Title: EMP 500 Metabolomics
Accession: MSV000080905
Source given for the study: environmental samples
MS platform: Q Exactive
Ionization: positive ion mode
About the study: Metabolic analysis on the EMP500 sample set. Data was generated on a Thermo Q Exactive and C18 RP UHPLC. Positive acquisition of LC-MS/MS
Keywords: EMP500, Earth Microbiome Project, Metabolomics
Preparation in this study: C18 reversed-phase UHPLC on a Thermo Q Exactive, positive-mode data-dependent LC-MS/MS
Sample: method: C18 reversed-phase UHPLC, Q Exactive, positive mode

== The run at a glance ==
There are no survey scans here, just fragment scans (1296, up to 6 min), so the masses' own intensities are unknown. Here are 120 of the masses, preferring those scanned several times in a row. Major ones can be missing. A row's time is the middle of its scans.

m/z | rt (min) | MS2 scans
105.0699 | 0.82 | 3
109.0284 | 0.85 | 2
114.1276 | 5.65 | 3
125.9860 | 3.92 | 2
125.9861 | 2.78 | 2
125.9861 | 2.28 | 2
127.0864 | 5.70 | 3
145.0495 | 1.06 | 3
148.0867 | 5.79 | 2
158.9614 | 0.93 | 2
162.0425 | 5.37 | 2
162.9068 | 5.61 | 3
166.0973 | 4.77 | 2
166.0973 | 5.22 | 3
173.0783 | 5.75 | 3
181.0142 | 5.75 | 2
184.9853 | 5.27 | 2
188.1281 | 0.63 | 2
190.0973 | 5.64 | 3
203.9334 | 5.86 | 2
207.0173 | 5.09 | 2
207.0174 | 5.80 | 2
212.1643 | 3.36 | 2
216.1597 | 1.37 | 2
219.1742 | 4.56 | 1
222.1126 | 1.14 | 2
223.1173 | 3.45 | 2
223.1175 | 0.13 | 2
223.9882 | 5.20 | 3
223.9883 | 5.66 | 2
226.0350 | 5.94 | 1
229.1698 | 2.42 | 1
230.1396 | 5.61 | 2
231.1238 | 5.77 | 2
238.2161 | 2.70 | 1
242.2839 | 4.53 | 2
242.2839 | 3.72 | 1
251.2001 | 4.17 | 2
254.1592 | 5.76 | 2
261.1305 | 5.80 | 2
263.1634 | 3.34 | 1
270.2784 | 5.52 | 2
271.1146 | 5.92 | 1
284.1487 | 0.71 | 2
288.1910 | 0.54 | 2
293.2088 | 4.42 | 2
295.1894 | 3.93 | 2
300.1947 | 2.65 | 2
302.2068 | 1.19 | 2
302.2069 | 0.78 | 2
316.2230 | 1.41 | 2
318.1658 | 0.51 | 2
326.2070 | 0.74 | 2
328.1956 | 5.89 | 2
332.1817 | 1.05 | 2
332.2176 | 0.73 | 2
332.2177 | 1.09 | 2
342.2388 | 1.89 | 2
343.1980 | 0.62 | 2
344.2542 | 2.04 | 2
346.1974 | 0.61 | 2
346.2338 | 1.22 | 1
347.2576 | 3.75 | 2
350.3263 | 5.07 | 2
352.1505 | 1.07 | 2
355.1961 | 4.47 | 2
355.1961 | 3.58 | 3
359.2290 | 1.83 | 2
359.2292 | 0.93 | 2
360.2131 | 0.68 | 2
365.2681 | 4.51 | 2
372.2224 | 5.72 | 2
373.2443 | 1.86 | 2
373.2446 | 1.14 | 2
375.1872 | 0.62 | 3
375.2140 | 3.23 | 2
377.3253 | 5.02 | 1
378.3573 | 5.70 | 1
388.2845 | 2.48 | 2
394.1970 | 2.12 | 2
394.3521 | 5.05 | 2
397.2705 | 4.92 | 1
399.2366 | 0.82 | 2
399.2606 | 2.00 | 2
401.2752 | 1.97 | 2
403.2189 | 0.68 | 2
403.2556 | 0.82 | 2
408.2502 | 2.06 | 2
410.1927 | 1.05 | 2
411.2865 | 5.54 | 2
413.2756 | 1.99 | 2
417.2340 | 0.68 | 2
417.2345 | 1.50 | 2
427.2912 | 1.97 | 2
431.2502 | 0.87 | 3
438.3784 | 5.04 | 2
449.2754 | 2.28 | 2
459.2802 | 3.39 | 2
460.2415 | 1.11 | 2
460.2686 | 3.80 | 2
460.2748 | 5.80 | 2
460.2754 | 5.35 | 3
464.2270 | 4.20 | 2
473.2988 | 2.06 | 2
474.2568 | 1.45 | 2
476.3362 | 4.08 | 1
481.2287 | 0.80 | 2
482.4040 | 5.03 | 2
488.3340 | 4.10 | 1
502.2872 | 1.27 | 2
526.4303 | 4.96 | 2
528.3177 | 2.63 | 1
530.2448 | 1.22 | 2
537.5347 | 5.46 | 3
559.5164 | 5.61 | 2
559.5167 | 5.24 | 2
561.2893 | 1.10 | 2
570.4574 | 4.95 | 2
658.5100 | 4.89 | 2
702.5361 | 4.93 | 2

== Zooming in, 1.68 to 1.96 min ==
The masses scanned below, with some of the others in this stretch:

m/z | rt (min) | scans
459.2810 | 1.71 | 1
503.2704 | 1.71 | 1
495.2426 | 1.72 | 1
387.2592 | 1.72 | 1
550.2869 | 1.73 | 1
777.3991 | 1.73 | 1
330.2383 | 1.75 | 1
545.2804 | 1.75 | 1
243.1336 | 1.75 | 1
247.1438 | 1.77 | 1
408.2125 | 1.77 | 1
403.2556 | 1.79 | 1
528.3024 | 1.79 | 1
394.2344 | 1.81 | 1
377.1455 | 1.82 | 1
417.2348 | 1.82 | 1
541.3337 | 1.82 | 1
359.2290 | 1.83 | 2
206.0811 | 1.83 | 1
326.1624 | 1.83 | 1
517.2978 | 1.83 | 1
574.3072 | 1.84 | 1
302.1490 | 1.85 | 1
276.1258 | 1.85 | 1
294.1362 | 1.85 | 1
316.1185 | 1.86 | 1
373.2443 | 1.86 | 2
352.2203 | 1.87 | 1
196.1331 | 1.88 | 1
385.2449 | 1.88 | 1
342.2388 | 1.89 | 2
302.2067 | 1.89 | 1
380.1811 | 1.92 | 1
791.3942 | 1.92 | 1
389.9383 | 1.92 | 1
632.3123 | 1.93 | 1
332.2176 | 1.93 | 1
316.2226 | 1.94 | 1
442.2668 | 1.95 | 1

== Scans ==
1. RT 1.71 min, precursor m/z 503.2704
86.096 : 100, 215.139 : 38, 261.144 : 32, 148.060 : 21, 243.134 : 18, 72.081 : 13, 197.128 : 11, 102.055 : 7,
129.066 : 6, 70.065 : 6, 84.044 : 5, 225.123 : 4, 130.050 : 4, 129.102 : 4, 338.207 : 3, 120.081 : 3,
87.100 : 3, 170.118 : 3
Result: Ion C22H39N4O9+, likely [M+H]+ of C22H38N4O9; structure open. Likely class: Polypeptides.
Peak assignments: 70.065 = C4H8N+; 72.081 = C4H10N+; 84.044 = C4H6NO+; 86.096 = C5H12N+; 102.055 = C4H8NO2+; 129.066 = C5H9N2O2+; 148.060 = C5H10NO4+; 197.128 = C10H17N2O2+; 215.139 = C10H19N2O3+; 225.123 = C11H17N2O3+; 243.134 = C11H19N2O4+; 261.144 = C11H21N2O5+

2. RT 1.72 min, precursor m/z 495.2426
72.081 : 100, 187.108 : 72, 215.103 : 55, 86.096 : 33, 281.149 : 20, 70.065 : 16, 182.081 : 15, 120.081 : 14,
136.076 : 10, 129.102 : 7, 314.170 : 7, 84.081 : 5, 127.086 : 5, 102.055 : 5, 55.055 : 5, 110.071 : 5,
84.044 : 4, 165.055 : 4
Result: Ion C23H35N4O8+, likely [M+H]+ of C23H34N4O8; structure open. Likely class: Polypeptides.
Possible structures for C23H34N4O8 [M+H]+ (probability): 0.09 CC(C)C(NC(=O)C(N)CC(=O)O)C(=O)NC(C(=O)NC(Cc1ccc(O)cc1)C(=O)O)C(C)C (in silico); 0.04 CCCC(NC(=O)C(N)CC(=O)O)C(=O)NC(C(=O)NC(Cc1ccc(O)cc1)C(=O)O)C(C)C; 0.87 none of these
Peak assignments: 55.055 = C4H7+; 70.065 = C4H8N+; 72.081 = C4H10N+; 84.044 = C4H6NO+; 84.081 = C5H10N+; 86.096 = C5H12N+; 102.055 = C4H8NO2+; 110.071 = C5H8N3+; 120.081 = C8H10N+; 127.086 = C6H11N2O+; 129.102 = C6H13N2O+; 136.076 = C8H10NO+; 182.081 = C9H12NO3+; 187.108 = C8H15N2O3+; 215.103 = C9H15N2O4+; 281.149 = C14H21N2O4+; 314.170 = C14H24N3O5+

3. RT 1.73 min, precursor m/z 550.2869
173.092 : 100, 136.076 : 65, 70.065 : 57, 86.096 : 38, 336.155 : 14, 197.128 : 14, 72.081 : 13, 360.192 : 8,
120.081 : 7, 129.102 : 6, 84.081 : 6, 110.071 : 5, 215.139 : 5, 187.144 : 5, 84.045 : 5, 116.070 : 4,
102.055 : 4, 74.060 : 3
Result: Ion C26H40N5O8+, likely [M+H]+ of C26H39N5O8; structure open.
Possible structures for C26H39N5O8 [M+H]+ (probability): 0.06 CC(C)CC(NC(=O)C(C)N)C(=O)NC(CO)C(=O)NC(Cc1ccc(O)cc1)C(=O)N1CCCC1C(=O)O; 0.06 CC(C)CC(NC(=O)C(Cc1ccc(O)cc1)NC(=O)C1CCCN1C(=O)C(N)CO)C(=O)NC(C)C(=O)O; 0.05 CCC(C)C(N)C(=O)NC(Cc1ccc(O)cc1)C(=O)NC(C(=O)N1CCCC1C(=O)NCC(=O)O)C(C)O (in silico); 0.04 CCC(C)C(NC(=O)C(Cc1ccc(O)cc1)NC(=O)C(N)C(C)O)C(=O)N1CCCC1C(=O)NCC(=O)O (in silico); 0.79 none of these
Peak assignments: 70.065 = C4H8N+; 72.081 = C4H10N+; 84.045 = C4H6NO+; 84.081 = C5H10N+; 86.096 = C5H12N+; 110.071 = C5H8N3+; 116.070 = C5H10NO2+; 120.081 = C8H10N+; 129.102 = C6H13N2O+; 136.076 = C8H10NO+; 173.092 = C7H13N2O3+; 187.144 = C9H19N2O2+; 197.128 = C10H17N2O2+; 215.139 = C10H19N2O3+; 336.155 = C16H22N3O5+; 360.192 = C19H26N3O4+

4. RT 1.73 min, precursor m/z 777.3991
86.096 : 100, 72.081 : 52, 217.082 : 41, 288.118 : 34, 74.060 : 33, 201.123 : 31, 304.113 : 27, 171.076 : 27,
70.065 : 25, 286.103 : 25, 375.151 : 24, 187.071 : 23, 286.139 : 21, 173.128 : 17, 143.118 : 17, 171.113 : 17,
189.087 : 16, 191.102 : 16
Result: By mass alone: 173.128 C8H17N2O2+, 171.113 C8H15N2O2+, 171.076 C7H11N2O3+, 143.118 C7H15N2O+, 86.096 C5H12N+, 74.060 C3H8NO+, 72.081 C4H10N+, 70.065 C4H8N+. Often a marker: 86.096 (leucine or isoleucine immonium), 70.065 (proline immonium); isomers are possible.

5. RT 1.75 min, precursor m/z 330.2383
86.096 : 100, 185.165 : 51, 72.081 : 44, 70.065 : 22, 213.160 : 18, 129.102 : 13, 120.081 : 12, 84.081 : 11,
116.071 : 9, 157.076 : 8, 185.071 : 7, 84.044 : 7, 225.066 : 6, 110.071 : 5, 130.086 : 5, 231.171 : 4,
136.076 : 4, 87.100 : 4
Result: Ion C16H32N3O4+, likely [M+H]+ of C16H31N3O4; structure open.
Possible structures for C16H31N3O4 [M+H]+ (probability): 0.11 Leu-Val-Val, CC(C)CC(N)C(=O)NC(C(=O)NC(C(=O)O)C(C)C)C(C)C; 0.05 Ile-Val-Val, CCC(C)C(N)C(=O)NC(C(=O)NC(C(=O)O)C(C)C)C(C)C; 0.05 Val-Ile-Val, CCC(C)C(NC(=O)C(N)C(C)C)C(=O)NC(C(=O)O)C(C)C; 0.03 Val-Leu-Val, CC(C)CC(NC(=O)C(N)C(C)C)C(=O)NC(C(=O)O)C(C)C; 0.76 none of these
Peak assignments: 70.065 = C4H8N+; 72.081 = C4H10N+; 84.044 = C4H6NO+; 84.081 = C5H10N+; 86.096 = C5H12N+; 110.071 = C5H8N3+; 116.071 = C5H10NO2+; 120.081 = C8H10N+; 129.102 = C6H13N2O+; 130.086 = C6H12NO2+; 157.076 = C10H9N2+; 185.165 = C10H21N2O+; 213.160 = C11H21N2O2+; 231.171 = C11H23N2O3+

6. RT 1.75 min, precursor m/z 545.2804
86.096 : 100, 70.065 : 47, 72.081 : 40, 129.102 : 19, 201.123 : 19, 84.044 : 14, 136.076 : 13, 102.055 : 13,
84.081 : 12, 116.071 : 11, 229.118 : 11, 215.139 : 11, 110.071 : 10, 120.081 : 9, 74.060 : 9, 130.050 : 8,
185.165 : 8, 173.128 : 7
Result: Tentative formulas, best first: C24H41N4O10+ 0.30. By mass alone: 173.128 C8H17N2O2+, 136.076 C8H10NO+, 130.050 C5H8NO3+, 129.102 C6H13N2O+, 120.081 C8H10N+, 116.071 C5H10NO2+, 110.071 C5H8N3+, 102.055 C4H8NO2+, 86.096 C5H12N+, 84.081 C5H10N+, 84.044 C4H6NO+, 74.060 C3H8NO+, 72.081 C4H10N+, 70.065 C4H8N+. Often a marker: 86.096 (leucine or isoleucine immonium), 70.065 (proline immonium); isomers are possible.

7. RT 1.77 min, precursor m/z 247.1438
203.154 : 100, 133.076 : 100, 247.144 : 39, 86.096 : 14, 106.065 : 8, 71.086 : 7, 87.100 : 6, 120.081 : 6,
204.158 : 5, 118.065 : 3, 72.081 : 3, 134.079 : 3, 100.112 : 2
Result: The ion is C14H19N2O2+.
Peak assignments: 71.086 = C5H11+; 86.096 = C5H12N+; 106.065 = C7H8N+; 120.081 = C8H10N+; 133.076 = C8H9N2+; 203.154 = C13H19N2+; 247.144 = precursor

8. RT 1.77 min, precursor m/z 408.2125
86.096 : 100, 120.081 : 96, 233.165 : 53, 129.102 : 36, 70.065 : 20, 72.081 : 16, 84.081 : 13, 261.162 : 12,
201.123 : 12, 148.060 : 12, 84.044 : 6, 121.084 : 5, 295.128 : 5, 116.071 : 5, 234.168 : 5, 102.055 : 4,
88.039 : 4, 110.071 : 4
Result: Ion C20H30N3O6+, likely [M+H]+ of C20H29N3O6; structure open. Likely class: Polypeptides.
Possible structures for C20H29N3O6 [M+H]+ (probability): 0.17 Ile-Phe-Glu, CCC(C)C(N)C(=O)NC(Cc1ccccc1)C(=O)NC(CCC(=O)O)C(=O)O; 0.12 Leu-Phe-Glu, CC(C)CC(N)C(=O)NC(Cc1ccccc1)C(=O)NC(CCC(=O)O)C(=O)O; 0.71 none of these
Peak assignments: 70.065 = C4H8N+; 72.081 = C4H10N+; 84.044 = C4H6NO+; 84.081 = C5H10N+; 86.096 = C5H12N+; 102.055 = C4H8NO2+; 116.071 = C5H10NO2+; 120.081 = C8H10N+; 129.102 = C6H13N2O+; 148.060 = C5H10NO4+; 201.123 = C9H17N2O3+; 233.165 = C14H21N2O+; 295.128 = C14H19N2O5+

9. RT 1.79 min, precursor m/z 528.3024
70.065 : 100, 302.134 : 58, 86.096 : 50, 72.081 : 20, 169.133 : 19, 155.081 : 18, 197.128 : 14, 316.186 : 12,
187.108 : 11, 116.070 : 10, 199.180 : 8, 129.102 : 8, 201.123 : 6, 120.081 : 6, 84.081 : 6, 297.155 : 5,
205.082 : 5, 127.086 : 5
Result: Ion C24H42N5O8+, likely [M+H]+ of C24H41N5O8; structure open. Likely class: Polypeptides.
Peak assignments: 70.065 = C4H8N+; 72.081 = C4H10N+; 84.081 = C5H10N+; 86.096 = C5H12N+; 116.070 = C5H10NO2+; 120.081 = C8H10N+; 127.086 = C6H11N2O+; 129.102 = C6H13N2O+; 155.081 = C7H11N2O2+; 169.133 = C9H17N2O+; 187.108 = C8H15N2O3+; 197.128 = C10H17N2O2+; 199.180 = C11H23N2O+; 201.123 = C9H17N2O3+; 205.082 = C7H13N2O5+; 302.134 = C12H20N3O6+; 316.186 = C14H26N3O5+

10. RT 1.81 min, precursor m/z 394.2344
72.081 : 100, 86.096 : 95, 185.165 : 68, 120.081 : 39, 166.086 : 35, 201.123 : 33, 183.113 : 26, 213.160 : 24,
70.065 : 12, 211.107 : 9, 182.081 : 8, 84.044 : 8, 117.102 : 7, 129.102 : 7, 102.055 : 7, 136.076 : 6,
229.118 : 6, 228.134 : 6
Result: [M+H]+ of C20H31N3O5; a weak lead is Val-Leu-Tyr, CC(C)CC(NC(=O)C(N)C(C)C)C(=O)NC(Cc1ccc(O)cc1)C(=O)O or something close to it. Likely class: Polypeptides.
Peak assignments: 70.065 = C4H8N+; 72.081 = C4H10N+; 84.044 = C4H6NO+; 86.096 = C5H12N+; 102.055 = C4H8NO2+; 117.102 = C5H13N2O+; 120.081 = C8H10N+; 129.102 = C6H13N2O+; 136.076 = C8H10NO+; 166.086 = C9H12NO2+; 182.081 = C9H12NO3+; 183.113 = C9H15N2O2+; 185.165 = C10H21N2O+; 201.123 = C9H17N2O3+; 211.107 = C10H15N2O3+; 213.160 = C11H21N2O2+; 228.134 = C10H18N3O3+; 229.118 = C10H17N2O4+

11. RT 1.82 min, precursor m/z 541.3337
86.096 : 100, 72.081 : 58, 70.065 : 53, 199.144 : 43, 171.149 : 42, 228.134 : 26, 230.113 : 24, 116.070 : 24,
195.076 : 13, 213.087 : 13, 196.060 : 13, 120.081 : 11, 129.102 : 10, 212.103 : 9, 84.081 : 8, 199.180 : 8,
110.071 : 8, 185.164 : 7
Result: Ion formula probably C25H45N6O7+.
Peak assignments: 70.065 = C4H8N+; 72.081 = C4H10N+; 84.081 = C5H10N+; 86.096 = C5H12N+; 110.071 = C5H8N3+; 116.070 = C5H10NO2+; 120.081 = C8H10N+; 129.102 = C6H13N2O+; 171.149 = C9H19N2O+; 185.164 = C10H21N2O+; 195.076 = C9H11N2O3+; 196.060 = C9H10NO4+; 199.144 = C10H19N2O2+; 199.180 = C11H23N2O+; 212.103 = C9H14N3O3+; 213.087 = C9H13N2O4+; 228.134 = C10H18N3O3+; 230.113 = C9H16N3O4+

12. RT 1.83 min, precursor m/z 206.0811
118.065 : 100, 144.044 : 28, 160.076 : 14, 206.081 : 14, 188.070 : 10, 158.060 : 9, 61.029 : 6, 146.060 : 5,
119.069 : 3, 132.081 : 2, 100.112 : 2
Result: Tentatively 1-(3-indolyl)-2R,3-dihydroxypropan-1-one, O=C(c1c[nH]c2ccccc12)C(O)CO (C11H11NO3, [M+H]+). Likely class: Indoles and derivatives.
Possible structures for C11H11NO3 [M+H]+ (probability): 0.70 1-(3-indolyl)-2R,3-dihydroxypropan-1-one, O=C(c1c[nH]c2ccccc12)C(O)CO; 0.30 none of these
Peak assignments: 61.029 = C2H5O2+; 118.065 = C8H8N+; 144.044 = C9H6NO+; 146.060 = C9H8NO+; 158.060 = C10H8NO+; 160.076 = C10H10NO+; 188.070 = C11H10NO2+; 206.081 = precursor

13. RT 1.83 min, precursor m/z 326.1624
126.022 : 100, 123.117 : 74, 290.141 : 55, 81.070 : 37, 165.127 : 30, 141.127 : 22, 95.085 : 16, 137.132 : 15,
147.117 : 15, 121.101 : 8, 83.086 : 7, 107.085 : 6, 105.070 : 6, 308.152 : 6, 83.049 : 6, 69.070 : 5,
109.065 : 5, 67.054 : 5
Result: Ion C13H28NO6S+, likely [M+H]+ of C13H27NO6S; structure open. Likely class: Fatty Acyls.
Peak assignments: 67.054 = C5H7+; 69.070 = C5H9+; 81.070 = C6H9+; 83.049 = C5H7O+; 83.086 = C6H11+; 95.085 = C7H11+; 105.070 = C8H9+; 107.085 = C8H11+; 109.065 = C7H9O+; 121.101 = C9H13+; 123.117 = C9H15+; 126.022 = C2H8NO3S+; 137.132 = C10H17+; 141.127 = C9H17O+; 147.117 = C11H15+; 165.127 = C11H17O+; 290.141 = C13H24NO4S+; 308.152 = C13H26NO5S+

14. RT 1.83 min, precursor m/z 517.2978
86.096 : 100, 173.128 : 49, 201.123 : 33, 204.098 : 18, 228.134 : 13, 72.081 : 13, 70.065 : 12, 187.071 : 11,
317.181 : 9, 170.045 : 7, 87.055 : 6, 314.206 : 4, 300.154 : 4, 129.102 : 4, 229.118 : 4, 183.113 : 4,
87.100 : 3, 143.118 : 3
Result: Tentative formulas, best first: C22H41N6O8+ 0.08. By mass alone: 173.128 C8H17N2O2+, 170.045 C7H8NO4+, 87.055 C3H7N2O+, 86.096 C5H12N+, 72.081 C4H10N+, 70.065 C4H8N+. Often a marker: 86.096 (leucine or isoleucine immonium); isomers are possible.

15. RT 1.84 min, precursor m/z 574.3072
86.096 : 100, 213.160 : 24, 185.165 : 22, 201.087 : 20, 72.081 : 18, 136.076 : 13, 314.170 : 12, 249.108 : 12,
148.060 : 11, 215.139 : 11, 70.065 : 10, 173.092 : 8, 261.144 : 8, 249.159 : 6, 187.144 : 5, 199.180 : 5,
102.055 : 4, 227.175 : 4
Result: Ion C25H44N5O10+, likely [M+H]+ of C25H43N5O10; structure open. A better scan would help confirm this.
Peak assignments: 70.065 = C4H8N+; 72.081 = C4H10N+; 86.096 = C5H12N+; 102.055 = C4H8NO2+; 136.076 = C8H10NO+; 148.060 = C5H10NO4+; 173.092 = C7H13N2O3+; 185.165 = C10H21N2O+; 187.144 = C9H19N2O2+; 199.180 = C11H23N2O+; 201.087 = C8H13N2O4+; 213.160 = C11H21N2O2+; 215.139 = C10H19N2O3+; 227.175 = C12H23N2O2+; 249.108 = C9H17N2O6+; 249.159 = C14H21N2O2+; 261.144 = C11H21N2O5+; 314.170 = C14H24N3O5+

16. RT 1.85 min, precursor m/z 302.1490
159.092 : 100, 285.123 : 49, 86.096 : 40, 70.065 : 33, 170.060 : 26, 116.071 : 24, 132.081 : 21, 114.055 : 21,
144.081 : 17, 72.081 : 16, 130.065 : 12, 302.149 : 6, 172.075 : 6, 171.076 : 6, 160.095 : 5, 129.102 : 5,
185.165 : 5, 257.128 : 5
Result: Likely trp-pro, NC(Cc1c[nH]c2ccccc12)C(=O)N1CCCC1C(=O)O or a close isomer (C16H19N3O3, [M+H]+). Likely class: Carboxylic acids and derivatives.
Peak assignments: 70.065 = C4H8N+; 72.081 = C4H10N+; 86.096 = C5H12N+; 114.055 = C5H8NO2+; 116.071 = C5H10NO2+; 129.102 = C6H13N2O+; 130.065 = C9H8N+; 132.081 = C9H10N+; 144.081 = C10H10N+; 159.092 = C10H11N2+; 170.060 = C11H8NO+; 171.076 = C7H11N2O3+; 172.075 = C11H10NO+; 257.128 = C15H17N2O2+; 285.123 = C16H17N2O3+; 302.149 = precursor

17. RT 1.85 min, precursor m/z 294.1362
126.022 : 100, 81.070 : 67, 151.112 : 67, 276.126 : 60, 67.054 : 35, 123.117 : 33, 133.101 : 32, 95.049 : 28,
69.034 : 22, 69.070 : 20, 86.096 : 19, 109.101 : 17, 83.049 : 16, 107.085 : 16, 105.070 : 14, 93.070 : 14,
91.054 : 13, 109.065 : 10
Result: A weak lead: FA 10:1;O amide of taurine, C12H23NO5S, [M+H]+.
Peak assignments: 67.054 = C5H7+; 69.034 = C4H5O+; 69.070 = C5H9+; 81.070 = C6H9+; 83.049 = C5H7O+; 86.096 = C5H12N+; 91.054 = C7H7+; 93.070 = C7H9+; 95.049 = C6H7O+; 105.070 = C8H9+; 107.085 = C8H11+; 109.065 = C7H9O+; 109.101 = C8H13+; 123.117 = C9H15+; 126.022 = C2H8NO3S+; 133.101 = C10H13+; 151.112 = C10H15O+; 276.126 = C12H22NO4S+

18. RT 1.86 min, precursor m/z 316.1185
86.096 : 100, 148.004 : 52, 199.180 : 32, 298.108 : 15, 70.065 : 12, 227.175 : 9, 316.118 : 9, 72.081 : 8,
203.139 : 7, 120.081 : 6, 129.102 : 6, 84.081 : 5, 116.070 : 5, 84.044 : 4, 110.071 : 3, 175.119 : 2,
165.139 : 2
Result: Comes out with scan 17, and together they fit one molecule, C12H23NO5S, as [M+H]+ there and [M+Na]+ here. A weak lead: FA 10:1;O amide of taurine, C12H23NO5S, [M+Na]+. This ion alone may not settle the call.
Peak assignments: 70.065 = C4H8N+; 72.081 = C4H10N+; 84.081 = C5H10N+; 86.096 = C5H12N+; 116.070 = C5H10NO2+; 120.081 = C8H10N+; 298.108 = C12H21NNaO4S+; 316.118 = precursor

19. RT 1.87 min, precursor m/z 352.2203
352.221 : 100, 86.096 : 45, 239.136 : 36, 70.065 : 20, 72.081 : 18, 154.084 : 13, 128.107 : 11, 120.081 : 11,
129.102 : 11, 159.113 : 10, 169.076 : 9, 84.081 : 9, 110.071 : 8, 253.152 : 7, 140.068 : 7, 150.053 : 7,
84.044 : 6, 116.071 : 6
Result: Ion C16H31N3NaO4+, likely [M+Na]+ of C16H31N3O4; structure open.
Possible structures for C16H31N3O4 [M+Na]+ (probability): 0.10 Val-Val-Ile, CCC(C)C(NC(=O)C(NC(=O)C(N)C(C)C)C(C)C)C(=O)O; 0.03 Val-Val-Leu, CC(C)CC(NC(=O)C(NC(=O)C(N)C(C)C)C(C)C)C(=O)O; 0.87 none of these
Peak assignments: 70.065 = C4H8N+; 72.081 = C4H10N+; 84.044 = C4H6NO+; 84.081 = C5H10N+; 86.096 = C5H12N+; 110.071 = C5H8N3+; 116.071 = C5H10NO2+; 120.081 = C8H10N+; 128.107 = C7H14NO+; 129.102 = C6H13N2O+; 140.068 = C5H11NNaO2+; 150.053 = C6H9NNaO2+; 154.084 = C6H13NNaO2+; 159.113 = C7H15N2O2+; 169.076 = C11H9N2+; 239.136 = C10H20N2NaO3+; 253.152 = C11H22N2NaO3+; 352.221 = precursor

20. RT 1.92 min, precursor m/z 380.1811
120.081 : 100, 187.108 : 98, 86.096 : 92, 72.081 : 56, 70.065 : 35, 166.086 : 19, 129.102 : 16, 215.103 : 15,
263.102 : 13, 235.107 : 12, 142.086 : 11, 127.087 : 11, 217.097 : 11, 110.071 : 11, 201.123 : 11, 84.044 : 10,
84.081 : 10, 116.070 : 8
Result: [M+H]+ of C18H25N3O6; a weak lead is Asp-Val-Phe, CC(C)C(NC(=O)C(N)CC(=O)O)C(=O)NC(Cc1ccccc1)C(=O)O or something close to it. Likely class: Polypeptides.
Peak assignments: 70.065 = C4H8N+; 72.081 = C4H10N+; 84.044 = C4H6NO+; 84.081 = C5H10N+; 86.096 = C5H12N+; 110.071 = C5H8N3+; 116.070 = C5H10NO2+; 120.081 = C8H10N+; 127.087 = C6H11N2O+; 129.102 = C6H13N2O+; 142.086 = C7H12NO2+; 166.086 = C9H12NO2+; 187.108 = C8H15N2O3+; 201.123 = C9H17N2O3+; 215.103 = C9H15N2O4+; 217.097 = C12H13N2O2+; 235.107 = C12H15N2O3+; 263.102 = C13H15N2O4+

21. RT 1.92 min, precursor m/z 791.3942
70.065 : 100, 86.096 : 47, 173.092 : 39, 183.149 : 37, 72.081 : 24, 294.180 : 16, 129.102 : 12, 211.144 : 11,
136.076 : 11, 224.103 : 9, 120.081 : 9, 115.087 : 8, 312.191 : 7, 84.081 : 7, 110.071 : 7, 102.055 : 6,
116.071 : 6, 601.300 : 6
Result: By mass alone: 173.092 C7H13N2O3+, 136.076 C8H10NO+, 129.102 C6H13N2O+, 120.081 C8H10N+, 116.071 C5H10NO2+, 115.087 C5H11N2O+, 110.071 C5H8N3+, 102.055 C4H8NO2+, 86.096 C5H12N+, 84.081 C5H10N+, 72.081 C4H10N+, 70.065 C4H8N+. Often a marker: 86.096 (leucine or isoleucine immonium), 70.065 (proline immonium); isomers are possible.

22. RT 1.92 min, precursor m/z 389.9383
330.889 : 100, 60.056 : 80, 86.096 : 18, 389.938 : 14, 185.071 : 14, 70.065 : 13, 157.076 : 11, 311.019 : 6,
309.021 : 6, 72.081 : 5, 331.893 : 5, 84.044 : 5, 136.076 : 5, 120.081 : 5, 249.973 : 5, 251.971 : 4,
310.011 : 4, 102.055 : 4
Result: Tentative formulas, best first: C11H9BrN3O6S+ 0.09. By mass alone: 157.076 C10H9N2+, 86.096 C5H12N+, 72.081 C4H10N+, 70.065 C4H8N+. Often a marker: 86.096 (leucine or isoleucine immonium); isomers are possible.

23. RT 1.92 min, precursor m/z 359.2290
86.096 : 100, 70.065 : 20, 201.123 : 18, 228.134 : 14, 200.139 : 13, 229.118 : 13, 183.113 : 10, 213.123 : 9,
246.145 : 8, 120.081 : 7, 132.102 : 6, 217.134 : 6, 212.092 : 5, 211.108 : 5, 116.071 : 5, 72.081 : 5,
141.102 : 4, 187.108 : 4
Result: [M+H]+ of C16H30N4O5; a weak lead is Leu-Asn-Ile, CCC(C)C(NC(=O)C(CC(N)=O)NC(=O)C(N)CC(C)C)C(=O)O or something close to it.
Possible structures for C16H30N4O5 [M+H]+ (probability): 0.17 Leu-Asn-Ile, CCC(C)C(NC(=O)C(CC(N)=O)NC(=O)C(N)CC(C)C)C(=O)O; 0.12 Ile-Asn-Ile, CCC(C)C(N)C(=O)NC(CC(N)=O)C(=O)NC(C(=O)O)C(C)CC; 0.07 Ile-Asn-Leu, CCC(C)C(N)C(=O)NC(CC(N)=O)C(=O)NC(CC(C)C)C(=O)O; 0.06 Leu-Asn-Leu, CC(C)CC(N)C(=O)NC(CC(N)=O)C(=O)NC(CC(C)C)C(=O)O; 0.58 none of these
Peak assignments: 70.065 = C4H8N+; 72.081 = C4H10N+; 86.096 = C5H12N+; 116.071 = C5H10NO2+; 120.081 = C8H10N+; 132.102 = C6H14NO2+; 141.102 = C7H13N2O+; 183.113 = C9H15N2O2+; 187.108 = C8H15N2O3+; 200.139 = C9H18N3O2+; 201.123 = C9H17N2O3+; 211.108 = C10H15N2O3+; 212.092 = C10H14NO4+; 213.123 = C10H17N2O3+; 217.134 = C13H17N2O+; 228.134 = C10H18N3O3+; 229.118 = C10H17N2O4+; 246.145 = C10H20N3O4+

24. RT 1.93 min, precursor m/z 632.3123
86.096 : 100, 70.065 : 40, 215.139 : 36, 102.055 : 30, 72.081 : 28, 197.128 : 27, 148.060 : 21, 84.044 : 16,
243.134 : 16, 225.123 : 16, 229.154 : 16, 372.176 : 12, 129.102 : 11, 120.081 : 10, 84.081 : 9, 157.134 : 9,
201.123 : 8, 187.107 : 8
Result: Ion formula probably C27H46N5O12+. A better scan would help confirm this.
Peak assignments: 70.065 = C4H8N+; 72.081 = C4H10N+; 84.044 = C4H6NO+; 84.081 = C5H10N+; 86.096 = C5H12N+; 102.055 = C4H8NO2+; 120.081 = C8H10N+; 129.102 = C6H13N2O+; 148.060 = C5H10NO4+; 157.134 = C8H17N2O+; 187.107 = C8H15N2O3+; 197.128 = C10H17N2O2+; 201.123 = C9H17N2O3+; 215.139 = C10H19N2O3+; 225.123 = C11H17N2O3+; 229.154 = C11H21N2O3+; 243.134 = C11H19N2O4+; 372.176 = C16H26N3O7+

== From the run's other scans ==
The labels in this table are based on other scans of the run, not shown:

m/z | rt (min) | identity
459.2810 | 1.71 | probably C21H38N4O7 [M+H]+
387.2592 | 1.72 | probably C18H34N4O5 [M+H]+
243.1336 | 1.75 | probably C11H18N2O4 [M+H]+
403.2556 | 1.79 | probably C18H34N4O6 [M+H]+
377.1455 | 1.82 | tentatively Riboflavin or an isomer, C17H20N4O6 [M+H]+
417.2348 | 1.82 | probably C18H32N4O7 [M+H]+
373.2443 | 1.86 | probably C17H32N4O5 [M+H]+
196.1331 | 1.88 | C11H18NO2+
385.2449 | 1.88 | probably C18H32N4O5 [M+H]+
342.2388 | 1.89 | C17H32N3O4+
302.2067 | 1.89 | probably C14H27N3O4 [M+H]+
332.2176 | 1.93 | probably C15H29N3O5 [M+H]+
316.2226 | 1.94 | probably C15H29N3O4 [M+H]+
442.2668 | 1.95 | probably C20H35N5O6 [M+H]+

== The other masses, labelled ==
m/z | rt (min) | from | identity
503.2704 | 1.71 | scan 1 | probably C22H38N4O9 [M+H]+
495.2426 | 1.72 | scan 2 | probably C23H34N4O8 [M+H]+
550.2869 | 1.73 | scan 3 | probably C26H39N5O8 [M+H]+
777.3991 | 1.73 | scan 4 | unlabelled
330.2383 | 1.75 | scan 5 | probably C16H31N3O4 [M+H]+
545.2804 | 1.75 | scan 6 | unlabelled
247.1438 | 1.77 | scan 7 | C14H19N2O2+
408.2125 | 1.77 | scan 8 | probably C20H29N3O6 [M+H]+
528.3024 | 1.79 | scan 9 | probably C24H41N5O8 [M+H]+
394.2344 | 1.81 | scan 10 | tentatively Val-Leu-Tyr or an isomer, C20H31N3O5 [M+H]+
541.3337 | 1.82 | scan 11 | tentatively C25H45N6O7+
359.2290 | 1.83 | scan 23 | tentatively Leu-Asn-Ile or an isomer, C16H30N4O5 [M+H]+
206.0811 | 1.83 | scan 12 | tentatively 1-(3-indolyl)-2R,3-dihydroxypropan-1-one, C11H11NO3 [M+H]+
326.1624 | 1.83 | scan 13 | probably C13H27NO6S [M+H]+
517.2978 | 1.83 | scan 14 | unlabelled
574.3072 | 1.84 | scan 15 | probably C25H43N5O10 [M+H]+
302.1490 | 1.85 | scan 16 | likely trp-pro or an isomer, C16H19N3O3 [M+H]+
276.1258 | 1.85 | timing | probably [M+H-H2O]+ of the molecule that gives 294.1362 (tentatively FA 10:1;O amide of taurine)
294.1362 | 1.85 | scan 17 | tentatively FA 10:1;O amide of taurine, C12H23NO5S [M+H]+
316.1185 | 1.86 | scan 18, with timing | probably [M+Na]+ of the molecule that gives 294.1362 (tentatively FA 10:1;O amide of taurine)
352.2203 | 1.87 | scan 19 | probably C16H31N3O4 [M+Na]+
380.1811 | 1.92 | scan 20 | tentatively Asp-Val-Phe or an isomer, C18H25N3O6 [M+H]+
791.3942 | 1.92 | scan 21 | unlabelled
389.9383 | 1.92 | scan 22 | unlabelled
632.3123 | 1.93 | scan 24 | tentatively C27H46N5O12+

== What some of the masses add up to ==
- At 1.85 min, 3 masses probably come from one molecule, tentatively FA 10:1;O amide of taurine (C12H23NO5S): 294.1362 [M+H]+, 316.1185 [M+Na]+ and 276.1258 [M+H-H2O]+.